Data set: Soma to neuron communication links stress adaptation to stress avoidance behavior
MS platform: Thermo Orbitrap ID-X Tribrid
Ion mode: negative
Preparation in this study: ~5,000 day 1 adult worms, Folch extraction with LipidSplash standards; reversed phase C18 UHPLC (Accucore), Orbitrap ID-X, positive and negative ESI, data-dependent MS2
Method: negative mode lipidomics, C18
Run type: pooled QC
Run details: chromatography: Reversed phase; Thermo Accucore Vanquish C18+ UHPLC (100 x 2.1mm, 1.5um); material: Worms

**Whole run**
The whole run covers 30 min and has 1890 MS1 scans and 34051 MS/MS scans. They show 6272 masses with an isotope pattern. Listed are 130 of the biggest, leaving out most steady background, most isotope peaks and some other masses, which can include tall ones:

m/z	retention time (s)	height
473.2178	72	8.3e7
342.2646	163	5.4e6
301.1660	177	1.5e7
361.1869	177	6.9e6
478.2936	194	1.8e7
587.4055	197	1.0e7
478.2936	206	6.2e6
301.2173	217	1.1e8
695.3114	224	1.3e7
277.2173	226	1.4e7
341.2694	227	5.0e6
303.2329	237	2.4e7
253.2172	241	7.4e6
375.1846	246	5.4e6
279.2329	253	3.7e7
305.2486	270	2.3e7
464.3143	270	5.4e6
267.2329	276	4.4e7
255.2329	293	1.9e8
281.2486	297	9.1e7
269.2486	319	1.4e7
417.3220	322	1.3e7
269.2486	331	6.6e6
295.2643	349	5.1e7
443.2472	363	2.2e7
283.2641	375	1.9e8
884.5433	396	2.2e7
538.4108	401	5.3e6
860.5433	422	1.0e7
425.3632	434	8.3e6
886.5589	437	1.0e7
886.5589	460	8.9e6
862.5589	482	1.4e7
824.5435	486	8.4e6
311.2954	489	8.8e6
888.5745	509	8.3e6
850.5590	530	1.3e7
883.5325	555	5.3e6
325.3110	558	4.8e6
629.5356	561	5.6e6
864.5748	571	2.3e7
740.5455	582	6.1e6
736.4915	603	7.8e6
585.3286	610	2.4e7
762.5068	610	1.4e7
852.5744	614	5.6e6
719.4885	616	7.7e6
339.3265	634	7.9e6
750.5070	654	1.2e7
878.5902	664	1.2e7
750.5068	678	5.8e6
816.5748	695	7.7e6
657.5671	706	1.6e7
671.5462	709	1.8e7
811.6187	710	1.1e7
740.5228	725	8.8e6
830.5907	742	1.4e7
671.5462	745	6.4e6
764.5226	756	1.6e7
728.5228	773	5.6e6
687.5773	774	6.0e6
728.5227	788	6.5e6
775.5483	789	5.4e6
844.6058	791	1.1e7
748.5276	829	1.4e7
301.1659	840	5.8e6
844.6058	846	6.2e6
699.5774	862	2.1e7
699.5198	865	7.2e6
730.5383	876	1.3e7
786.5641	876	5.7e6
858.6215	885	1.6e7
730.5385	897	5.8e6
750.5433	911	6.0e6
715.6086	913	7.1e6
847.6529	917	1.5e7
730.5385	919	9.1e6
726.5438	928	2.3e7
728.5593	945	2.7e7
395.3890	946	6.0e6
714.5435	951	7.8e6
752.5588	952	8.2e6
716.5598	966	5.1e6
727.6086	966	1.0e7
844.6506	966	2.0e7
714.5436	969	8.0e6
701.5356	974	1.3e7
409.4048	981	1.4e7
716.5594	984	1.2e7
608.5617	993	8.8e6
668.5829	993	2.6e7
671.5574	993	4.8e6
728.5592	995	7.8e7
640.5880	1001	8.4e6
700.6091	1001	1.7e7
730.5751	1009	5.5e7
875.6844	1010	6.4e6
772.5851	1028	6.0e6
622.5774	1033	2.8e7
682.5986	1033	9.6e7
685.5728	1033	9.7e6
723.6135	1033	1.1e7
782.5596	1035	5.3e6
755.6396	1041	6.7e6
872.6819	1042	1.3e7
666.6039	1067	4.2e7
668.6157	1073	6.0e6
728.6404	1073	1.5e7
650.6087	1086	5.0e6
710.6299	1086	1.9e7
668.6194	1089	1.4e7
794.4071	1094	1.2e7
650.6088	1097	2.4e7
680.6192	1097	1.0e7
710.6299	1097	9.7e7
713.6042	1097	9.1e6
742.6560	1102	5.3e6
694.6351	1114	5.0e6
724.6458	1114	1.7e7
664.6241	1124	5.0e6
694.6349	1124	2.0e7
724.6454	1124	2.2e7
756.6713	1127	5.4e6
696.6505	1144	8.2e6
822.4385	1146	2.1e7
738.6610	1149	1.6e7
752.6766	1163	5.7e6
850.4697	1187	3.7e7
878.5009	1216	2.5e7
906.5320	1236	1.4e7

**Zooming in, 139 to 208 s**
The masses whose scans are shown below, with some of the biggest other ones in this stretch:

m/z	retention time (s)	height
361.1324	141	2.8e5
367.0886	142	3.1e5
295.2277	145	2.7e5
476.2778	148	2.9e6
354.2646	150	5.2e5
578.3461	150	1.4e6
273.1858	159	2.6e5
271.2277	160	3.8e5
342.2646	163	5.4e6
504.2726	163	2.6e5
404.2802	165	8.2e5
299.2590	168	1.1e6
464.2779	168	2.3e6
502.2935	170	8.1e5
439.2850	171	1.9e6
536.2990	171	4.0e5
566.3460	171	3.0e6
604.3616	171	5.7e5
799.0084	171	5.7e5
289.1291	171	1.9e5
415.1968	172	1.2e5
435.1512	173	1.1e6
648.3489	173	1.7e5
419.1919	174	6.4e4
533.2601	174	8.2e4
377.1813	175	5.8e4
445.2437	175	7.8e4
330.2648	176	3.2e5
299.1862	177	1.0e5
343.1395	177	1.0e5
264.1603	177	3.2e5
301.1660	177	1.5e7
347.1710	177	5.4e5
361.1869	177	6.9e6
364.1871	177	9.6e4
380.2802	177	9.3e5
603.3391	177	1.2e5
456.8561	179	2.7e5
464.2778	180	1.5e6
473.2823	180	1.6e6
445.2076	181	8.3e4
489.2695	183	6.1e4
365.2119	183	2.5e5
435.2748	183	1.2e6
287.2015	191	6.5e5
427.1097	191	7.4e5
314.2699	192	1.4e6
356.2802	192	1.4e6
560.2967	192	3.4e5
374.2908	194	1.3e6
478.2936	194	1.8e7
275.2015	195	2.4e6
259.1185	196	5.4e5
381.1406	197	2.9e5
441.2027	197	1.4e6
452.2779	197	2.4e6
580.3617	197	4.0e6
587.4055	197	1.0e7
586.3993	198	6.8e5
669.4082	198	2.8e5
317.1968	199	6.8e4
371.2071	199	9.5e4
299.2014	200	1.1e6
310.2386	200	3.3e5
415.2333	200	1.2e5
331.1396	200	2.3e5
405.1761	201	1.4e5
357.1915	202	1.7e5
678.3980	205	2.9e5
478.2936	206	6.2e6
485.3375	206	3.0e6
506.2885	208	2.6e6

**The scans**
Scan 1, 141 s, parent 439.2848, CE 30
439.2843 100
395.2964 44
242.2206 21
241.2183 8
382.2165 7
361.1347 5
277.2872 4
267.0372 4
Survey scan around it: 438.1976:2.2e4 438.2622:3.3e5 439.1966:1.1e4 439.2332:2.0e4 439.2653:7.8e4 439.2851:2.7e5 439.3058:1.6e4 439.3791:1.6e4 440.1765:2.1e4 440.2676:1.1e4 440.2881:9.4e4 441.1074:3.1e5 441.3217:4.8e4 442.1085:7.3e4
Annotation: C28H39O4-; most likely C28H40O4 as [M-H]-. No structure assigned. A better scan would help confirm this. Estimated probability 0.76.
Peak assignments:
395.2964 C27H39O2- (CO2 lost)
439.2843 precursor
Ranked candidates for C28H40O4 [M-H]-:
0.15 CC(=CCCC1(C)CCc2cc(O)cc(C)c2O1)CCC=C(C)CC(C)C=C(C)C(=O)O
0.06 13'-carboxy-gamma-tocotrienol, CC(=CCCC(C)=CCCC1(C)CCc2cc(O)c(C)c(C)c2O1)CCC=C(C)C(=O)O
0.03 CC(=CCCC(C)C1CCC2C3=C(CCC21)C1(C)CCC(=O)C(C)(C)C1CC3=O)C(=O)O
0.76 none of these

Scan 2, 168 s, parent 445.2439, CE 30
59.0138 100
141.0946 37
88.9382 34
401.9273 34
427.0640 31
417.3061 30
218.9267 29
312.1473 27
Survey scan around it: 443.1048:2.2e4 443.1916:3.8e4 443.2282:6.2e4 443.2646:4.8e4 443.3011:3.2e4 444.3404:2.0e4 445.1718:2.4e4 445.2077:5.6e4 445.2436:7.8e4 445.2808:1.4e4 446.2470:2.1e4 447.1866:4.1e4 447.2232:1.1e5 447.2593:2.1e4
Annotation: Ion formula probably C22H37O9-. A better scan would help confirm this. Much of the strong signal is not assigned to this ion. The spectrum may be mixed.

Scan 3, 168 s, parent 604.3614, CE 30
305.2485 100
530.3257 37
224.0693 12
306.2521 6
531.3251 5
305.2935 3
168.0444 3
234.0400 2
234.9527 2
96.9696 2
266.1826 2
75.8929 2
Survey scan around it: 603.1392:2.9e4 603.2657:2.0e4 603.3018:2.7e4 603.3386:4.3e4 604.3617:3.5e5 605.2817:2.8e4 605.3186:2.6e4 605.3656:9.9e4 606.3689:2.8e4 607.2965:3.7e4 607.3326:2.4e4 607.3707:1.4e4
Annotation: C30H55NO9P-; most likely C28H52NO7P as [M+CH3COO]-. No structure assigned. Estimated probability 0.86. Class: Glycerophospholipids.
Peak assignments:
224.0693 C7H15NO5P-
305.2485 C20H33O2-
530.3257 C27H49NO7P- (C3H6O2 lost)

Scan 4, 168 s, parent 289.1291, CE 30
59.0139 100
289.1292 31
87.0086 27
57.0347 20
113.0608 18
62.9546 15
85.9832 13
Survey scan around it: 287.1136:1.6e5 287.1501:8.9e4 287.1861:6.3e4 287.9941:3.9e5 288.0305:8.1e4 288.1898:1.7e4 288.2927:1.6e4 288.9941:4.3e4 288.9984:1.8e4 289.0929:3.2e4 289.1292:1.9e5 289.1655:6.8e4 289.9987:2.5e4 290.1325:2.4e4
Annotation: Ion formula probably C13H21O7-. Estimated probability 0.77.
Peak assignments:
57.0347 C3H5O-
59.0139 C2H3O2-
87.0086 C3H3O3-
113.0608 C6H9O2- (C7H12O5 lost)
289.1292 precursor

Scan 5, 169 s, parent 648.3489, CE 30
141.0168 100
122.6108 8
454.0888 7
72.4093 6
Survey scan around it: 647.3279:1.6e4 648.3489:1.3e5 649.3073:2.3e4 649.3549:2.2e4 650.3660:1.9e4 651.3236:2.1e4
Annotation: Ion formula probably C29H56NNaO11P-. This ion alone may not settle the call. Estimated probability 0.62.
Peak assignments:
141.0168 C4H6NaO4-

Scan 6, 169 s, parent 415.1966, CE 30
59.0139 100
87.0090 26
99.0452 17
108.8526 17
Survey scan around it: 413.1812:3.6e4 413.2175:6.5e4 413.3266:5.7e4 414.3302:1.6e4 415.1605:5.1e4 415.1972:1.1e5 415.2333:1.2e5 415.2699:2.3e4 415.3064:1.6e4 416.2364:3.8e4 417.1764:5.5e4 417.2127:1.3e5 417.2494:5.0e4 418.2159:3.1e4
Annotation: Ion formula probably C20H31O9-. Estimated probability 0.84. The spectrum may be mixed.
Peak assignments:
59.0139 C2H3O2-
87.0090 C3H3O3-
99.0452 C5H7O2-

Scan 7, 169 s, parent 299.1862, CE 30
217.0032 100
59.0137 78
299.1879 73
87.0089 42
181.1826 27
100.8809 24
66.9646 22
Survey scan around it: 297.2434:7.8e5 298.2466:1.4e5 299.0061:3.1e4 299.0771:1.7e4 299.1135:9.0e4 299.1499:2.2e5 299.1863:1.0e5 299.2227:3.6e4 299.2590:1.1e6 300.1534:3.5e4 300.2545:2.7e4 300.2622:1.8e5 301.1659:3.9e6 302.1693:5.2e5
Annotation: Ion formula probably C16H27O5-. A better scan would help confirm this. The spectrum may be mixed.

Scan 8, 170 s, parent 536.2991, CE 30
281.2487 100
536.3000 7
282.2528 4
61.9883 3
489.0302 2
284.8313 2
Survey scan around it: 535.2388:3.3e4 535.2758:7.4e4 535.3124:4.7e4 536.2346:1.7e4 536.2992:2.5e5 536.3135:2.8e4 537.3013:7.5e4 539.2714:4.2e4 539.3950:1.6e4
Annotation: Ion formula probably C25H47NO9P-. Estimated probability 0.54.
Peak assignments:
281.2487 C18H33O2-
536.3000 precursor
Ranked candidates for C25H48NO9P [M-H]-:
0.12 CCCCCCCCC=CCCCCCCCC(=O)OCC(O)COP(=O)(O)OCC(N)C(=O)OC
0.05 CCCCCCCCC=CCCCCCCCC(=O)OC(COC)COP(=O)(O)OCC(N)C(=O)O
0.83 none of these

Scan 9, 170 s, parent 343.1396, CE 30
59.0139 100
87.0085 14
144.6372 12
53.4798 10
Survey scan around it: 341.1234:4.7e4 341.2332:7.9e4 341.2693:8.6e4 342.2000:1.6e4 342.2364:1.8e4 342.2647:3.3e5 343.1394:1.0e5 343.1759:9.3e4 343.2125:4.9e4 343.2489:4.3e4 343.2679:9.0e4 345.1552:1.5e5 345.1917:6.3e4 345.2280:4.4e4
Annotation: Composition C16H23O8-; not identified further. Estimated probability 0.98. The spectrum may be mixed.
Peak assignments:
59.0139 C2H3O2-
87.0085 C3H3O3-

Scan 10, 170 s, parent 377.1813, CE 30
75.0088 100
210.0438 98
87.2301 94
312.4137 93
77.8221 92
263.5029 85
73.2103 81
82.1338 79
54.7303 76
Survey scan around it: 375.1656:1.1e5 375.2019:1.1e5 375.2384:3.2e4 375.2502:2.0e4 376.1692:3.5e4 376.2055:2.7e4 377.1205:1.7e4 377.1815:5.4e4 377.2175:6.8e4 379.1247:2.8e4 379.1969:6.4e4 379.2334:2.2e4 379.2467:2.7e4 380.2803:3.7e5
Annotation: Ion formula probably C17H29O9-. A better scan would help confirm this. Much of the strong signal is not assigned to this ion. The spectrum may be mixed.

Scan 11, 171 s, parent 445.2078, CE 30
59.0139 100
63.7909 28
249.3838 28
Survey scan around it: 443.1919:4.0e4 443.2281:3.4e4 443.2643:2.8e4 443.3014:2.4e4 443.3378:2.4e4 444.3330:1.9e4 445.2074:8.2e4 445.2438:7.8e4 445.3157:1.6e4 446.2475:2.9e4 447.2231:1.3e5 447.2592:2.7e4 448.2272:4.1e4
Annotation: Composition C21H33O10-; not identified further. This ion alone may not settle the call. Estimated probability 0.95. The spectrum may be mixed.
Peak assignments:
59.0139 C2H3O2-

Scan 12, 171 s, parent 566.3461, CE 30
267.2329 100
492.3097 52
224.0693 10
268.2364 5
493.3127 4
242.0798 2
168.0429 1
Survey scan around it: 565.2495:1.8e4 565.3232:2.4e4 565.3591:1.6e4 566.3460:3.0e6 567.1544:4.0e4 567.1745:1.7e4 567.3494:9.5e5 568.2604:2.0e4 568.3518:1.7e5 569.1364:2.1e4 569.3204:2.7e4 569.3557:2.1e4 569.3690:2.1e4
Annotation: Composition C27H53NO9P-; not identified further. Estimated probability 1.00. Class: Glycerophospholipids.
Peak assignments:
224.0693 C7H15NO5P-
267.2329 C17H31O2-
492.3097 C24H47NO7P- (C3H6O2 lost)

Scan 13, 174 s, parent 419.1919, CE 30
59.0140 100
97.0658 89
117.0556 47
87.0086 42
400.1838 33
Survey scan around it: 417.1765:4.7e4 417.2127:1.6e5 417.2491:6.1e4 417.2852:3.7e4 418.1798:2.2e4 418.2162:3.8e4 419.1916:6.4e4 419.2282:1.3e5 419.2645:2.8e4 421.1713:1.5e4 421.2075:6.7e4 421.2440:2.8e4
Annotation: Ion formula probably C19H31O10-. Estimated probability 0.72. The spectrum may be mixed.
Peak assignments:
59.0140 C2H3O2-
87.0086 C3H3O3-
97.0658 C6H9O-
117.0556 C5H9O3-

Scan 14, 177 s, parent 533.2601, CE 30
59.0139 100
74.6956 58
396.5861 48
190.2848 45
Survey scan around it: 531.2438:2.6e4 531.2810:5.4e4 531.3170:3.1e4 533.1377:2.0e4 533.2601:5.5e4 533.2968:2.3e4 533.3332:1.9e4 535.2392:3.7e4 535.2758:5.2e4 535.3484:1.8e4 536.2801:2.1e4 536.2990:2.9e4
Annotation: Ion formula probably C25H41O12-. This ion alone may not settle the call. Much of the strong signal is not assigned to this ion. The spectrum may be mixed.

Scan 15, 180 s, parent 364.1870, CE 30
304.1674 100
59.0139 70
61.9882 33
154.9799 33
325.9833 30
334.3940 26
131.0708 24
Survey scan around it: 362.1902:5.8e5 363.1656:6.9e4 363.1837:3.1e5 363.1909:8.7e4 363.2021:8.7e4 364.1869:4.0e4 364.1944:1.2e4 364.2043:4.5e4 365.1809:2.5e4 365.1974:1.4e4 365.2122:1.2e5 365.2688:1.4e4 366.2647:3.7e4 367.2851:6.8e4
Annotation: Composition C18H26N3O5-; not identified further. A better scan would help confirm this. Estimated probability 0.93. The spectrum may be mixed.
Peak assignments:
59.0139 C2H3O2-
131.0708 C6H11O3-
304.1674 C16H22N3O3- (C2H4O2 lost)

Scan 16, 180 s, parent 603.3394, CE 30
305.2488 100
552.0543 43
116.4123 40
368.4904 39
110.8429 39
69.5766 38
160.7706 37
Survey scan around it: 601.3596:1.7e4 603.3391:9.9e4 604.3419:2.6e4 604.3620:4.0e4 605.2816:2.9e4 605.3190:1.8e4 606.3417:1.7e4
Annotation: Ion formula probably C30H51O12-. A better scan would help confirm this. Much of the strong signal is not assigned to this ion.

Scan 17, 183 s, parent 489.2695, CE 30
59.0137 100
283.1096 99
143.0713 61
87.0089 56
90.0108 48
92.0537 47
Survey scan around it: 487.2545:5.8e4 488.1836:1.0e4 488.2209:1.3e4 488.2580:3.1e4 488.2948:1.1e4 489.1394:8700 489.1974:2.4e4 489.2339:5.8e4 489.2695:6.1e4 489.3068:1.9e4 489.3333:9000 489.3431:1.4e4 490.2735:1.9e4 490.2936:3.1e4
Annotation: Ion formula probably C24H41O10-. This ion alone may not settle the call. Estimated probability 0.66. The spectrum may be mixed.
Peak assignments:
59.0137 C2H3O2-
87.0089 C3H3O3-
143.0713 C7H11O3-

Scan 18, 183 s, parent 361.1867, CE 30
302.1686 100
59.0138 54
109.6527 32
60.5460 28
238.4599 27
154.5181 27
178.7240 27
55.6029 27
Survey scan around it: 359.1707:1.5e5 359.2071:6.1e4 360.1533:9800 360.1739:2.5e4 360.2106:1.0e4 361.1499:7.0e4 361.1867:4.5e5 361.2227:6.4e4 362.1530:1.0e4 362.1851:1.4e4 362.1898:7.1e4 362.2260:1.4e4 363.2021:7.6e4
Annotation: Ion formula probably C17H29O8-. This ion alone may not settle the call. Much of the strong signal is not assigned to this ion.

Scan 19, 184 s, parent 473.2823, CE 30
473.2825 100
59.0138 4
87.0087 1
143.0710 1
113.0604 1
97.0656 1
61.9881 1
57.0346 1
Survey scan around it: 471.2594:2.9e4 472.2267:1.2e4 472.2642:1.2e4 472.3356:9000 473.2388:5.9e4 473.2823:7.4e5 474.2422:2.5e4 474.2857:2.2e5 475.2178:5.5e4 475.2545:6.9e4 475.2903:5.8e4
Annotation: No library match. No confident formula.

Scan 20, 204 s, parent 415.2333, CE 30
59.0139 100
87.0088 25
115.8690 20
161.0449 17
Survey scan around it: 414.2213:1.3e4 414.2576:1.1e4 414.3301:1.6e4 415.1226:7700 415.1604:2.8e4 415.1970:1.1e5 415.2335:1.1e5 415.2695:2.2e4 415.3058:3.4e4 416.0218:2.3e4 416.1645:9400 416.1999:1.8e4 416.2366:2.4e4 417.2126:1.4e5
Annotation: Composition C21H35O8-; not identified further. Estimated probability 0.98.
Peak assignments:
59.0139 C2H3O2-
87.0088 C3H3O3-
161.0449 C6H9O5-

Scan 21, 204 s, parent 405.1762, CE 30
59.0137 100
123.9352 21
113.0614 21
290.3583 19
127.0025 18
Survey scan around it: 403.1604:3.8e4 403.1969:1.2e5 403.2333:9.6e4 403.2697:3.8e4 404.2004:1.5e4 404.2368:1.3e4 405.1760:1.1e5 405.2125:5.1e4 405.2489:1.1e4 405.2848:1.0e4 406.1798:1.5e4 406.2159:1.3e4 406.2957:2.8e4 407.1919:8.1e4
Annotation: Composition C18H29O10-; not identified further. Estimated probability 0.91.
Peak assignments:
59.0137 C2H3O2-
113.0614 C6H9O2-

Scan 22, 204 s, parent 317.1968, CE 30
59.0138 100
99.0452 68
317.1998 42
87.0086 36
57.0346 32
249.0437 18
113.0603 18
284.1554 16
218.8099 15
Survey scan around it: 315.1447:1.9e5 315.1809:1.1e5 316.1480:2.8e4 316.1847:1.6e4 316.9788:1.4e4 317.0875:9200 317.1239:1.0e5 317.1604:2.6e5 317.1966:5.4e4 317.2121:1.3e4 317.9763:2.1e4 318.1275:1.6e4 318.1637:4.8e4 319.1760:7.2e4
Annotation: Composition C16H29O6-; not identified further. Estimated probability 0.98.
Peak assignments:
57.0346 C3H5O-
59.0138 C2H3O2-
87.0086 C3H3O3-
99.0452 C5H7O2-
113.0603 C6H9O2-
317.1998 precursor

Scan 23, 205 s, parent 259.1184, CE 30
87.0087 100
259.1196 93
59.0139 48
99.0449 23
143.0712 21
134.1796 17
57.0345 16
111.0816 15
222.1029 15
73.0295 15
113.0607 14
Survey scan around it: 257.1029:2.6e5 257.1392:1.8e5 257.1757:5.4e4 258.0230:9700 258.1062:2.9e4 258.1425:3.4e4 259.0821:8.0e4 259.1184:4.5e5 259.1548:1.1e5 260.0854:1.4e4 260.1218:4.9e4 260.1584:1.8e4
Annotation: Composition C12H19O6-; not identified further. Estimated probability 1.00.
Peak assignments:
57.0345 C3H5O-
59.0139 C2H3O2-
73.0295 C3H5O2- (C9H14O4 lost)
87.0087 C3H3O3- (C9H16O3 lost)
99.0449 C5H7O2- (C7H12O4 lost)
111.0816 C7H11O- (C5H8O5 lost)
113.0607 C6H9O2- (C6H10O4 lost)
143.0712 C7H11O3- (C5H8O3 lost)
259.1196 precursor

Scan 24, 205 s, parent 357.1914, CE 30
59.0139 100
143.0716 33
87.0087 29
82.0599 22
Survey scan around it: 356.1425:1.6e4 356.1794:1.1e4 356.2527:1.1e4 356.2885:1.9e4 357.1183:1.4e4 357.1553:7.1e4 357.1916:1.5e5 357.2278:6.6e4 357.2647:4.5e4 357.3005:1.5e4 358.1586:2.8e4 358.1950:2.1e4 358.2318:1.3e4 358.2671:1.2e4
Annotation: Composition C18H29O7-; not identified further. Estimated probability 0.94.
Peak assignments:
59.0139 C2H3O2-
87.0087 C3H3O3-
143.0716 C7H11O3-

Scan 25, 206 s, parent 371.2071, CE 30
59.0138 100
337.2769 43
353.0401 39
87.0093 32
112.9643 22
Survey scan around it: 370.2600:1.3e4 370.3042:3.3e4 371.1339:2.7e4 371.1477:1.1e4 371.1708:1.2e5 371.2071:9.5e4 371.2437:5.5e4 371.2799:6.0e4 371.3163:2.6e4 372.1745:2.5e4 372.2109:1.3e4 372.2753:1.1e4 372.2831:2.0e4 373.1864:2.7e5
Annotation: Composition C19H31O7-; not identified further. Estimated probability 0.92.
Peak assignments:
59.0138 C2H3O2-
87.0093 C3H3O3-

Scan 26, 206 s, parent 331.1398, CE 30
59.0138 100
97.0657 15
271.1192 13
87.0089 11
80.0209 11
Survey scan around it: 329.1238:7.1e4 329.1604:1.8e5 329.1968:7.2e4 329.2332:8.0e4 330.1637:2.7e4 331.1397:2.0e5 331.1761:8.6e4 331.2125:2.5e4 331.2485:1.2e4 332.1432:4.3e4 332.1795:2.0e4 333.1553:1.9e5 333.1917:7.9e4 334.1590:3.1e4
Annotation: Composition C15H23O8-; not identified further. Estimated probability 0.96.
Peak assignments:
59.0138 C2H3O2-
87.0089 C3H3O3-
97.0657 C6H9O-
271.1192 C13H19O6- (C2H4O2 lost)

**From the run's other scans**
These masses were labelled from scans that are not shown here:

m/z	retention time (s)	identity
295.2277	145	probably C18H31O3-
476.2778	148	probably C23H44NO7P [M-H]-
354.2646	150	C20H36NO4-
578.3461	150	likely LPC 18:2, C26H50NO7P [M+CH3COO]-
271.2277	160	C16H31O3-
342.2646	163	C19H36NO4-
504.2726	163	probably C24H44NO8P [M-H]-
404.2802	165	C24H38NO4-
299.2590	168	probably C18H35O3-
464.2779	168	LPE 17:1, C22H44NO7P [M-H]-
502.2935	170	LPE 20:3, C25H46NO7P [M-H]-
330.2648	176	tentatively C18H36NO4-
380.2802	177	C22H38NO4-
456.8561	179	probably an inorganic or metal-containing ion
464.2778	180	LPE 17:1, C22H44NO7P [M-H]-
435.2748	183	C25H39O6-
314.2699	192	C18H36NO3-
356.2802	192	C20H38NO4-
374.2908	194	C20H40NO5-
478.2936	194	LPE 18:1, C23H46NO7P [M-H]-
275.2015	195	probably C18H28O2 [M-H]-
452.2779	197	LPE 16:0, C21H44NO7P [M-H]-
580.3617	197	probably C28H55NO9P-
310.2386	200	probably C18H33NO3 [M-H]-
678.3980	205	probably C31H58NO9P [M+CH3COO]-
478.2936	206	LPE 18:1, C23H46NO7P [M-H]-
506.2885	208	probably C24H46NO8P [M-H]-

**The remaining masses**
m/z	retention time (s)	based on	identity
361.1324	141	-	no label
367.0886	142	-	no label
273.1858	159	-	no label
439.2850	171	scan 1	probably C28H40O4 [M-H]-
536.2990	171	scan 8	tentatively C25H47NO9P-
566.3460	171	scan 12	C27H53NO9P-
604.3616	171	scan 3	probably C28H52NO7P [M+CH3COO]-
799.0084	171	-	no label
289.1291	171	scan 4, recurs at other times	tentatively C13H21O7- (perhaps background, or a peak's tail)
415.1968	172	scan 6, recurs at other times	tentatively C20H31O9- (the spectrum may be mixed) (perhaps background, or a peak's tail)
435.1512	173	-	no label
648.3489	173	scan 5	tentatively C29H56NNaO11P-
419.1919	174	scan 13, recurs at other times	tentatively C19H31O10- (the spectrum may be mixed) (perhaps background, or a peak's tail)
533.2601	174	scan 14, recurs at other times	tentatively C25H41O12- (the spectrum may be mixed) (perhaps background, or a peak's tail)
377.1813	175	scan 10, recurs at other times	tentatively C17H29O9- (the spectrum may be mixed) (perhaps background, or a peak's tail)
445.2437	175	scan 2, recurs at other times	tentatively C22H37O9- (the spectrum may be mixed) (perhaps background, or a peak's tail)
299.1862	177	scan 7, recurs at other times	tentatively C16H27O5- (the spectrum may be mixed) (perhaps background, or a peak's tail)
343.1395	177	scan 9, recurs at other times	C16H23O8- (the spectrum may be mixed) (perhaps background, or a peak's tail)
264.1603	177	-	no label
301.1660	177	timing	probably [M-H]- of the molecule that gives 361.1869 (tentatively C15H26O6)
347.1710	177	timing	probably [M+HCOO]- of the molecule that gives 361.1869 (tentatively C15H26O6)
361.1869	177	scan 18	tentatively C17H29O8- (the spectrum may be mixed), which with 301.1660 and 347.1710 fits [M+CH3COO]- of C15H26O6
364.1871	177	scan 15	probably C18H26N3O5- (the spectrum may be mixed)
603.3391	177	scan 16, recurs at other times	tentatively C30H51O12- (the spectrum may be mixed) (perhaps background, or a peak's tail)
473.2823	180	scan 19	no label
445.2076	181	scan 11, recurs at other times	probably C21H33O10- (the spectrum may be mixed) (perhaps background, or a peak's tail)
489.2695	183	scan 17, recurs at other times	tentatively C24H41O10- (the spectrum may be mixed) (perhaps background, or a peak's tail)
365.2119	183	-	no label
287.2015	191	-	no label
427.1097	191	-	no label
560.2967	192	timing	probably [M-H+CH3COONa]- of the molecule that gives 478.2936 (LPE 18:1)
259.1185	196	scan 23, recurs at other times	C12H19O6- (perhaps background, or a peak's tail)
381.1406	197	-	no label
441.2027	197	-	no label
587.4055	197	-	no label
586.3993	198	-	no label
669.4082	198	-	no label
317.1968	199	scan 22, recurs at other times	C16H29O6- (perhaps background, or a peak's tail)
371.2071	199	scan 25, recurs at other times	C19H31O7- (perhaps background, or a peak's tail)
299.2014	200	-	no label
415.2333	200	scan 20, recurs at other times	C21H35O8- (perhaps background, or a peak's tail)
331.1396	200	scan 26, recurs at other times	C15H23O8- (perhaps background, or a peak's tail)
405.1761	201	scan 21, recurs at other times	C18H29O10- (perhaps background, or a peak's tail)
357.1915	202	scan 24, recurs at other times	C18H29O7- (perhaps background, or a peak's tail)
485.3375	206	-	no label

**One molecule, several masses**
- At 177 s, 3 masses probably come from one molecule, C15H26O6: 361.1869 [M+CH3COO]-, 301.1660 [M-H]- and 347.1710 [M+HCOO]-.
- At 194 s, 2 masses probably come from one molecule, LPE 18:1 (C23H46NO7P): 478.2936 [M-H]- and 560.2967 [M-H+CH3COONa]-.